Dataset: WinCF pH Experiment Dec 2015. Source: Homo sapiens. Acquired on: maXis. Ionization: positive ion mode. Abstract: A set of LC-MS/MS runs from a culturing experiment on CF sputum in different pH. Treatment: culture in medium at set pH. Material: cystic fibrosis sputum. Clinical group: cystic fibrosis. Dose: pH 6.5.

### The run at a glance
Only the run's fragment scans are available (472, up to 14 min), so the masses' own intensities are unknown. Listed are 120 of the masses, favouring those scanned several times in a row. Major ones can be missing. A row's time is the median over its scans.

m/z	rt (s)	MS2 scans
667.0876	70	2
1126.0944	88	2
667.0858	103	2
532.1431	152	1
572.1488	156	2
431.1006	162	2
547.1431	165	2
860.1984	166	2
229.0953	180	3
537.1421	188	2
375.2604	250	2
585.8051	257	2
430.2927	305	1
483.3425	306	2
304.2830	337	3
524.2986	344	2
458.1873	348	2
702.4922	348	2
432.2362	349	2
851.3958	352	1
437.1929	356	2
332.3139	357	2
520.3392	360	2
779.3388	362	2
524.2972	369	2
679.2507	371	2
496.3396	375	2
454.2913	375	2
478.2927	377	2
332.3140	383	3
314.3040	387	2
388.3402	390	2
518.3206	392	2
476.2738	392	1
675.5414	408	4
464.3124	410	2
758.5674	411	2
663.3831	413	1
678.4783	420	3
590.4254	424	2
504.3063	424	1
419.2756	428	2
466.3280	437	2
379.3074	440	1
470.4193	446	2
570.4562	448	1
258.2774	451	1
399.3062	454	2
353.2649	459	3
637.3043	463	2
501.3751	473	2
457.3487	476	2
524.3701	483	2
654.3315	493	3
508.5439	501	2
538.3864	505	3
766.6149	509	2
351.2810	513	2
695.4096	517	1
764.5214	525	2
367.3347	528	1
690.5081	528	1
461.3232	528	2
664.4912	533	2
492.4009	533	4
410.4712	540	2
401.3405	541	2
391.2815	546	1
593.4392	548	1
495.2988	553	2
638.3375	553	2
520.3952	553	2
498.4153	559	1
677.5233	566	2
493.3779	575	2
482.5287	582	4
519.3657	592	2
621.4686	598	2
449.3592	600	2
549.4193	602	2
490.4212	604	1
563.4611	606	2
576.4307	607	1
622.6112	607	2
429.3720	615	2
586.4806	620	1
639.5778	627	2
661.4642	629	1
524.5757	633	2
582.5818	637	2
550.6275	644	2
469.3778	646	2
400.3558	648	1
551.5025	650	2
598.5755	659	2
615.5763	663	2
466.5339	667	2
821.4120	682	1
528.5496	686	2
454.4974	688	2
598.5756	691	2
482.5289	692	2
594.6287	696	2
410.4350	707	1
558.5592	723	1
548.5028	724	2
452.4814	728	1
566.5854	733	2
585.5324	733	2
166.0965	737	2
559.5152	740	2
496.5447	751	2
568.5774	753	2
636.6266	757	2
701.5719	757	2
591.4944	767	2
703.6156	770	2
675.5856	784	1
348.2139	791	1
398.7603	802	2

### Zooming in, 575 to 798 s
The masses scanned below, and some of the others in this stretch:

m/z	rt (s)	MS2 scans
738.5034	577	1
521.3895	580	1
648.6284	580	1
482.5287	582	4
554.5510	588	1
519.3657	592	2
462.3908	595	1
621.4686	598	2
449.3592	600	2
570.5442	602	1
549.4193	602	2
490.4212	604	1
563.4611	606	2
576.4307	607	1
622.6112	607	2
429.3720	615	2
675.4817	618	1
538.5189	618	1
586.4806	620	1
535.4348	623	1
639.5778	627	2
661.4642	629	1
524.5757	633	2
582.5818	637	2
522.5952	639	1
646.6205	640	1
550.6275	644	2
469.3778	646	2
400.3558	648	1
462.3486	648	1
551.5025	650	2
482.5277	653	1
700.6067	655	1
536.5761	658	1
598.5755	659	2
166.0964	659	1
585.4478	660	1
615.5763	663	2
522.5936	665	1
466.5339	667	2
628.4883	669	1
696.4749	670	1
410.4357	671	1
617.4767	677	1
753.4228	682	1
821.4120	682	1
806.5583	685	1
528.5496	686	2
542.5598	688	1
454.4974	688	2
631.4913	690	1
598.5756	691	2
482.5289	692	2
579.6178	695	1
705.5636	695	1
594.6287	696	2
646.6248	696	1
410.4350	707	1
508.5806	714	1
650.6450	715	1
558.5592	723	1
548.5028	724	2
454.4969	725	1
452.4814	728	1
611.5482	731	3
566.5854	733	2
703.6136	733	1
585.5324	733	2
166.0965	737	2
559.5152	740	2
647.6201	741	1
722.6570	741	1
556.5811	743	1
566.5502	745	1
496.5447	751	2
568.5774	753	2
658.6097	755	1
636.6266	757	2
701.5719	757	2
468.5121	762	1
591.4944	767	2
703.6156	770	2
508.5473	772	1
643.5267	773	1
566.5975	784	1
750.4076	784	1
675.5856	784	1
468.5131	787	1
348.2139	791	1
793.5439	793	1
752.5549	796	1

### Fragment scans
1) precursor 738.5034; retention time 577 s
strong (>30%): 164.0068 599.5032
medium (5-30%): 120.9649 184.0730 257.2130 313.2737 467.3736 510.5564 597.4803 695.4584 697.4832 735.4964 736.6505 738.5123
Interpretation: Tentative composition C39H74NNaO8P+. Another ion of the same compound would help confirm this. Estimated probability 0.77.
Peak assignments:
164.0068 = C2H8NNaO4P+
257.2130 = C18H27N+•
313.2737 = C19H37O3+
510.5564 = C34H72NO+
597.4803 = C37H66NaO4+
695.4584 = C37H69NaO8P+ (loss of C2H5N)

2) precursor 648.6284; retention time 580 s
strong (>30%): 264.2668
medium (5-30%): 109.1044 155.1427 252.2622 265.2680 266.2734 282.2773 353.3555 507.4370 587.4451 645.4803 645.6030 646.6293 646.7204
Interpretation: Lipid: Cer 18:1;O2/24:1 (C42H81NO3, [M+H]+).
Peak assignments:
155.1427 = C10H19O+
264.2668 = C18H34N+
282.2773 = C18H36NO+

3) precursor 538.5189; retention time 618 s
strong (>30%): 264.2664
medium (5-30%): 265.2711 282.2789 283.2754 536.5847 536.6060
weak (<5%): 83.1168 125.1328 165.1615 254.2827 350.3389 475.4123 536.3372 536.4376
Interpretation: Lipid: Cer 18:1;O2/16:0 (C34H67NO3, [M+H]+).
Peak assignments:
125.1328 = C9H17+
254.2827 = C17H36N+
264.2664 = C18H34N+
282.2789 = C18H36NO+

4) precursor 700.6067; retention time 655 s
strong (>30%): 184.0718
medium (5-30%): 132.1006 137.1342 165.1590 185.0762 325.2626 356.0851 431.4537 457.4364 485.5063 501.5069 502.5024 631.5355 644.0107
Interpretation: No confident match or formula.

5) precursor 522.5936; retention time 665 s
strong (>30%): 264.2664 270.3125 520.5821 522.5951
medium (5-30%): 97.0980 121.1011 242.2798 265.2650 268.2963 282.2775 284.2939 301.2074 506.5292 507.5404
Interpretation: Composition C36H76N+; not identified further.

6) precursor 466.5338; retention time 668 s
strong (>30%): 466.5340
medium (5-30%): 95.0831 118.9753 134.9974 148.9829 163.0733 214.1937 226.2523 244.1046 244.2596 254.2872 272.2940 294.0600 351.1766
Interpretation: Tentative composition C32H68N+. This scan alone may not settle the call. Much of the strong signal is not assigned to this ion.

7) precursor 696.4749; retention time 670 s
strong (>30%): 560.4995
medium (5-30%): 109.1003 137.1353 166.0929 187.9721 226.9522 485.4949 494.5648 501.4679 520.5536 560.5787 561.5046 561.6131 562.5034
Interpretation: Small ions: 109.1003 C8H13+.

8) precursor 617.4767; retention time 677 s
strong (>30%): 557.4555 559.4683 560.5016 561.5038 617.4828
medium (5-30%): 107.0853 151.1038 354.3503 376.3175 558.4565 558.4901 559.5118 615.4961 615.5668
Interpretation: Losses from the precursor: C2H4O2 to 557.4555. Small ions: 107.0853 C8H11+.

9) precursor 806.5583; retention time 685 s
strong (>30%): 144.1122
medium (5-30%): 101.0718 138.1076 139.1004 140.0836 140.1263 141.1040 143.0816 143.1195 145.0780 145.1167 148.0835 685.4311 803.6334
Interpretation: Tentative composition C46H81NO8P+. This scan alone may not settle the call. Much of the strong signal is not assigned to this ion.

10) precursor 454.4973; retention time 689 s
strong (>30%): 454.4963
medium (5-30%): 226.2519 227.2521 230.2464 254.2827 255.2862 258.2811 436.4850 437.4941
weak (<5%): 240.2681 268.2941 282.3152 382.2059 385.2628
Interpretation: Ion C30H64NO+, likely [M+H]+ of C30H63NO; structure open. Estimated probability 0.90. Class: Organonitrogen compounds.
Peak assignments:
226.2519 = C15H32N+
230.2464 = C14H32NO+
240.2681 = C16H34N+
254.2827 = C17H36N+
282.3152 = C19H40N+
436.4850 = C30H62N+ (loss of H2O)
454.4963 = C30H64NO+ (precursor)
Structure candidates for C30H63NO [M+H]+, most likely first:
0.27 N-tetradecylhexadecan-1-amine oxide, CCCCCCCCCCCCCCCC[NH+]([O-])CCCCCCCCCCCCCC
0.03 CCCCCCCCCCCCCCCCCC[NH+]([O-])CCCCCCCCCCCC (in silico)
0.70 something else

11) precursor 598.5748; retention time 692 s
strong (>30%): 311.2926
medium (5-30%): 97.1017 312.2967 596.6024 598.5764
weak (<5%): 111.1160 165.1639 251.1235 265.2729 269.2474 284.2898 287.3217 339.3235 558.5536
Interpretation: Tentative composition C37H76NO4+. Estimated probability 0.82.
Peak assignments:
97.1017 = C7H13+
111.1160 = C8H15+
269.2474 = C17H33O2+
311.2926 = C20H39O2+
339.3235 = C22H43O2+
598.5764 = C37H76NO4+ (precursor)

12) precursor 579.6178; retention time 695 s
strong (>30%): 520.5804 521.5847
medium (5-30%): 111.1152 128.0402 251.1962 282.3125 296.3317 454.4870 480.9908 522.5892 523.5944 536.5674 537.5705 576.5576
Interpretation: Candidate ion formulas, none certain: C38H79N2O+, score 0.14.

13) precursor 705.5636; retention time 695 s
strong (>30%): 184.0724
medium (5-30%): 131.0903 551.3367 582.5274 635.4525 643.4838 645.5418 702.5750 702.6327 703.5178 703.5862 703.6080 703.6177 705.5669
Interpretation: Losses from the precursor: C2H4O2 to 645.5418.

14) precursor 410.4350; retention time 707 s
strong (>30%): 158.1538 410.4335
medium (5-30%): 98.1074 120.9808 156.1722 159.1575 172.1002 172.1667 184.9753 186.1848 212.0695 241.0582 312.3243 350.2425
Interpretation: Tentative composition C27H56NO+. This scan alone may not settle the call. Estimated probability 0.81.
Peak assignments:
158.1538 = C9H20NO+
186.1848 = C11H24NO+
312.3243 = C20H42NO+ (loss of C7H14)
410.4335 = C27H56NO+ (precursor)

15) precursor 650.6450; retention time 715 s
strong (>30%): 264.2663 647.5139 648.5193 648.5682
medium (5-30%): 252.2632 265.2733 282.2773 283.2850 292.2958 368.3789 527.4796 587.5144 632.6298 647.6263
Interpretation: Composition C42H84NO3+; not identified further. This scan alone may not settle the call. Much of the strong signal is not assigned to this ion.

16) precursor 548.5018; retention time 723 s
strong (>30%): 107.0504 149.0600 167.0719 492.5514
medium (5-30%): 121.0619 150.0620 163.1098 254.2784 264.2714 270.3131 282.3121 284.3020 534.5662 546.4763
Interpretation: Tentative composition C35H66NO3+. Much of the strong signal is not assigned to this ion.

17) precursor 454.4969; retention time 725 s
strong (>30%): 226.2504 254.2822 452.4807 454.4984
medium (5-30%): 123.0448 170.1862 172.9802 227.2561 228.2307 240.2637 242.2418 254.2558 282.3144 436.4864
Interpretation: Tentative composition C30H64NO+.

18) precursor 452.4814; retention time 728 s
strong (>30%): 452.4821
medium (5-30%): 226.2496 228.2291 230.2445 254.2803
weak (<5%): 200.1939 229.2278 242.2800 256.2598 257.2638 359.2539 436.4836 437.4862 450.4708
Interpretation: Tentative composition C30H62NO+. This scan alone may not settle the call.

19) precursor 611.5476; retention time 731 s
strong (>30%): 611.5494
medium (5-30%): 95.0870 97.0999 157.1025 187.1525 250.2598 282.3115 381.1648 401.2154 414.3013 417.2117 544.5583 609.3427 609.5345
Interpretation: Small ions: 97.0999 C7H13+.

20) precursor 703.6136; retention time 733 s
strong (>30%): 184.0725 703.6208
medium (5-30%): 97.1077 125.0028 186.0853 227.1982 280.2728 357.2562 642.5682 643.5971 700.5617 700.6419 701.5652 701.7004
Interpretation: Losses from the precursor: C2H4O2 to 643.5971.

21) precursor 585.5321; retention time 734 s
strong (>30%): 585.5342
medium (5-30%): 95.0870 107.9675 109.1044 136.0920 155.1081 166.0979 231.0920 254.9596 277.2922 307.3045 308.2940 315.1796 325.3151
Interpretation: Tentative composition C38H69N2O2+. This scan alone may not settle the call.

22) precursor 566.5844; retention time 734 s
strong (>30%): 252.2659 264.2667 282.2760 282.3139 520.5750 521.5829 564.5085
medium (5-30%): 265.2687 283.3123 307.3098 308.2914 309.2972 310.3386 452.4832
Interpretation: Tentative composition C37H76NO2+.

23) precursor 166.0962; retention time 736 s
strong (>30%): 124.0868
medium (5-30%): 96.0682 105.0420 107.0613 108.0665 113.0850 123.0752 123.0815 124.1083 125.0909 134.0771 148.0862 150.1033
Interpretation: Ion C8H12N3O+, likely [M+H]+ of C8H11N3O; structure open. This scan alone may not settle the call. Estimated probability 0.79.
Peak assignments:
124.0868 = C6H10N3+ (loss of C2H2O)
148.0862 = C8H10N3+ (loss of H2O)
Structure candidates for C8H11N3O [M+H]+, most likely first:
0.07 CC(=O)Nc1nc(N)ccc1C (in silico)
0.03 CC(=O)Nc1cc(C)cc(N)n1 (in silico)
0.90 something else

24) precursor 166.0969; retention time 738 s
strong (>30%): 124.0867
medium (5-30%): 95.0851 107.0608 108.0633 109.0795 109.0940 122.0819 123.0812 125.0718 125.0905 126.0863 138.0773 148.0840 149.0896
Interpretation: Ion C8H12N3O+, likely [M+H]+ of C8H11N3O; structure open. Estimated probability 0.85.
Peak assignments:
95.0851 = C7H11+ (loss of CHN3O)
107.0608 = C6H7N2+ (loss of C2H5NO)
124.0867 = C6H10N3+ (loss of C2H2O)
Structure candidates for C8H11N3O [M+H]+, most likely first:
0.09 CC(=O)Nc1nc(N)ccc1C (in silico)
0.05 CC(=O)Nc1cc(C)cc(N)n1 (in silico)
0.03 CC(=O)Nc1ccc(C)c(N)n1 (in silico)
0.83 something else

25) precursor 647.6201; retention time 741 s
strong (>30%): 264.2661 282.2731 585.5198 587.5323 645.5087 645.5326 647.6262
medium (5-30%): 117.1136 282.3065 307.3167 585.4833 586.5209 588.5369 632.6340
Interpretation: Small ions: 117.1136 C4H13N4+.

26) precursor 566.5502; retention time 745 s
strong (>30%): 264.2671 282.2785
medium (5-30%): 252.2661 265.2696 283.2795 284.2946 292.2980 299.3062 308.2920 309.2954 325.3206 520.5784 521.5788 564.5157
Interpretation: [M+H]+ of Cer 18:1;O2/18:0, C36H71NO3 (rule-based lipid annotation).
Peak assignments:
252.2661 = C17H34N+
264.2671 = C18H34N+
282.2785 = C18H36NO+
284.2946 = C18H38NO+
292.2980 = C20H38N+
308.2920 = C20H38NO+

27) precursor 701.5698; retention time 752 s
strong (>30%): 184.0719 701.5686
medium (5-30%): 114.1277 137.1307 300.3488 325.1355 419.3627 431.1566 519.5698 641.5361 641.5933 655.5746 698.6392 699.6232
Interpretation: Small ions: 114.1277 C7H16N+.

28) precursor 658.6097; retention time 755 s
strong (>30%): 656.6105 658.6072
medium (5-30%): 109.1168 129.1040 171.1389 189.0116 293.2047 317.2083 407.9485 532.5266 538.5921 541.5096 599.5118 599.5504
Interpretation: Tentative composition C41H81NNaO3+. Another ion of the same compound would help confirm this. Much of the strong signal is not assigned to this ion.

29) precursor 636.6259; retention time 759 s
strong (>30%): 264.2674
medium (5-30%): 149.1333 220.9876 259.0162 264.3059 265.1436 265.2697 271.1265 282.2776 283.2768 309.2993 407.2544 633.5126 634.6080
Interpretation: Level 3: Cer 18:1;O2/23:0 | C41H81NO3 | [M+H]+. Double-bond positions are not determined.
Peak assignments:
264.2674 = C18H34N+
282.2776 = C18H36NO+

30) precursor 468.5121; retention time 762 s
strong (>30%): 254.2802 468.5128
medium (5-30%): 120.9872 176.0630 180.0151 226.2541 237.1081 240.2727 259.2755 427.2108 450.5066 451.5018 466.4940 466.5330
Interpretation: Tentative composition C31H66NO+. This scan alone may not settle the call.

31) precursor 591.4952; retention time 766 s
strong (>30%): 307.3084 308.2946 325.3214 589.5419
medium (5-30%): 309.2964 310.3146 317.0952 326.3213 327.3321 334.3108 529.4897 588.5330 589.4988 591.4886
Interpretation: No confident match or formula.

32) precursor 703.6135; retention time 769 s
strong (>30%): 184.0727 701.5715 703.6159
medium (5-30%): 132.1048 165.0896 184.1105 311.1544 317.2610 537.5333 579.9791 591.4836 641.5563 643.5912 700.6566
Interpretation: Losses from the precursor: C2H4O2 to 643.5912.

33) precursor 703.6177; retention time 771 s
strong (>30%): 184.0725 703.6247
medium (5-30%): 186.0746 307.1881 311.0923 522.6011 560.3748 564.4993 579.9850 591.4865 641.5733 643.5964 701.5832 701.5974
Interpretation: Losses from the precursor: C2H4O2 to 643.5964.

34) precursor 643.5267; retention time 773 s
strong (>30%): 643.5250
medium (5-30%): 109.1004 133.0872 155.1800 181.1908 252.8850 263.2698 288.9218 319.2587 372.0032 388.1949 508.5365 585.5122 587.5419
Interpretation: Tentative composition C41H71O5+. This scan alone may not settle the call.

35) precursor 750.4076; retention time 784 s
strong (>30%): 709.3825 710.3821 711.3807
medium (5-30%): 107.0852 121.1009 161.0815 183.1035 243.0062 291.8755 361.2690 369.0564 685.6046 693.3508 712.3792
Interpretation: Small ions: 121.1009 C9H13+, 107.0852 C8H11+.

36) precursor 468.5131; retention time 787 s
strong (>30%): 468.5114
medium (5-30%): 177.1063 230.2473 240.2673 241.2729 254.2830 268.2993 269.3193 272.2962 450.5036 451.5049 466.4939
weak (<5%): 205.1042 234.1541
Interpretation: Losses from the precursor: H2O to 450.5036. Candidate ion formulas, none certain: C31H66NO+, score 0.82. If right, neutral C31H65NO, [M+H]+. If C31H66NO+: assigned product ions: 450.5036 C31H64N+, 269.3193 C19H41+, 268.2993 C18H38N+, 254.2830 C17H36N+, 240.2673 C16H34N+, 230.2473 C14H32NO+.

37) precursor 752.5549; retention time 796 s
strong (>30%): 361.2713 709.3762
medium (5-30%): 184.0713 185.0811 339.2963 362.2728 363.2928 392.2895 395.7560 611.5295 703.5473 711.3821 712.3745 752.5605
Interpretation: Composition C43H79NO7P+; not identified further. Estimated probability 0.92. Class: Glycerophospholipids.
Peak assignments:
184.0713 = C5H15NO4P+
185.0811 = C9H13O4+
361.2713 = C23H37O3+
363.2928 = C26H37N+•
392.2895 = C20H43NO4P+

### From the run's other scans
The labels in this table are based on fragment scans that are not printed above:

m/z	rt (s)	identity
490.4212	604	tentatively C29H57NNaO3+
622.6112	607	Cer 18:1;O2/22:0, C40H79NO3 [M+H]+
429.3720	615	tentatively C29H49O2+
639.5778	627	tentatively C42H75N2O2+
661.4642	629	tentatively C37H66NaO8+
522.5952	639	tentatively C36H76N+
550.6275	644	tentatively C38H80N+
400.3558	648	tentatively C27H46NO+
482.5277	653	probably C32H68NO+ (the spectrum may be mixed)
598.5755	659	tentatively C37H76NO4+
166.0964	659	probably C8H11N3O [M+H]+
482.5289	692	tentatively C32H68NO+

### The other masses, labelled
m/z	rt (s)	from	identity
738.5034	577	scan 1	tentatively C39H74NNaO8P+
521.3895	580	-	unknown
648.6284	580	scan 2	Cer 18:1;O2/24:1, C42H81NO3 [M+H]+
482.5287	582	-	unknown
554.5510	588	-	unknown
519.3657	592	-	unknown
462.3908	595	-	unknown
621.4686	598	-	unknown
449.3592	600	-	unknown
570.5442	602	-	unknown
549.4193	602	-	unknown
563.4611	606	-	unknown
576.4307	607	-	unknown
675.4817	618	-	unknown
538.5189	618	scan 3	Cer 18:1;O2/16:0, C34H67NO3 [M+H]+
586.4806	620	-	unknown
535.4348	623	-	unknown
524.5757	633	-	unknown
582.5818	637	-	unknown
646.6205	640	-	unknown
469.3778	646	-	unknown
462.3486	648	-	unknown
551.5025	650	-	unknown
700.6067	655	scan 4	unknown
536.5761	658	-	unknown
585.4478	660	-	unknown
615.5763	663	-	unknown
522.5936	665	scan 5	probably C36H76N+
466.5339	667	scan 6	tentatively C32H68N+ (the spectrum may be mixed)
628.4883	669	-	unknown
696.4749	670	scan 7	unknown
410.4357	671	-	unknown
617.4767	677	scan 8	unknown
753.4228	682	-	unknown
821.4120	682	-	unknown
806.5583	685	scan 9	tentatively C46H81NO8P+ (the spectrum may be mixed)
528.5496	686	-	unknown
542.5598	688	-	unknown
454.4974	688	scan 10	probably C30H63NO [M+H]+
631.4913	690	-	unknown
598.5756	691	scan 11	tentatively C37H76NO4+
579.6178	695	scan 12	unknown
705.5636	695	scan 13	unknown
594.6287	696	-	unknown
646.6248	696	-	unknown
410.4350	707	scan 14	tentatively C27H56NO+
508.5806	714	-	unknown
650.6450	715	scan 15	probably C42H84NO3+ (the spectrum may be mixed)
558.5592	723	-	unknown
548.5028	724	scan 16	tentatively C35H66NO3+ (the spectrum may be mixed)
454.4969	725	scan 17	tentatively C30H64NO+
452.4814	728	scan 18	tentatively C30H62NO+
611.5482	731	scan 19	unknown
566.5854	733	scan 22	tentatively C37H76NO2+
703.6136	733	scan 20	unknown
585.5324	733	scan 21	tentatively C38H69N2O2+
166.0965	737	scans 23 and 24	probably C8H11N3O [M+H]+
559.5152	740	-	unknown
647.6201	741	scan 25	unknown
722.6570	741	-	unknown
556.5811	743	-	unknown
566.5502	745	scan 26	Cer 18:1;O2/18:0, C36H71NO3 [M+H]+
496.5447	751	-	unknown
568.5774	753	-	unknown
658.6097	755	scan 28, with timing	probably [M+Na]+ of the molecule that gives 636.6266 (Cer 18:1;O2/23:0)
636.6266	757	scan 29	Cer 18:1;O2/23:0, C41H81NO3 [M+H]+
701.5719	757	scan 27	unknown
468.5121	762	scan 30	tentatively C31H66NO+
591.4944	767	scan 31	unknown
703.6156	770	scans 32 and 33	unknown
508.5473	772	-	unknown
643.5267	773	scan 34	tentatively C41H71O5+
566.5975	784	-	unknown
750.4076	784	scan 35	unknown
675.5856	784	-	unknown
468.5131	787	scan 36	unknown
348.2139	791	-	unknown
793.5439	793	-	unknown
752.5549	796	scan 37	C43H79NO7P+

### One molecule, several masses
- At 757 s, 2 masses probably come from one molecule, Cer 18:1;O2/23:0 (C41H81NO3): 636.6266 [M+H]+ and 658.6097 [M+Na]+.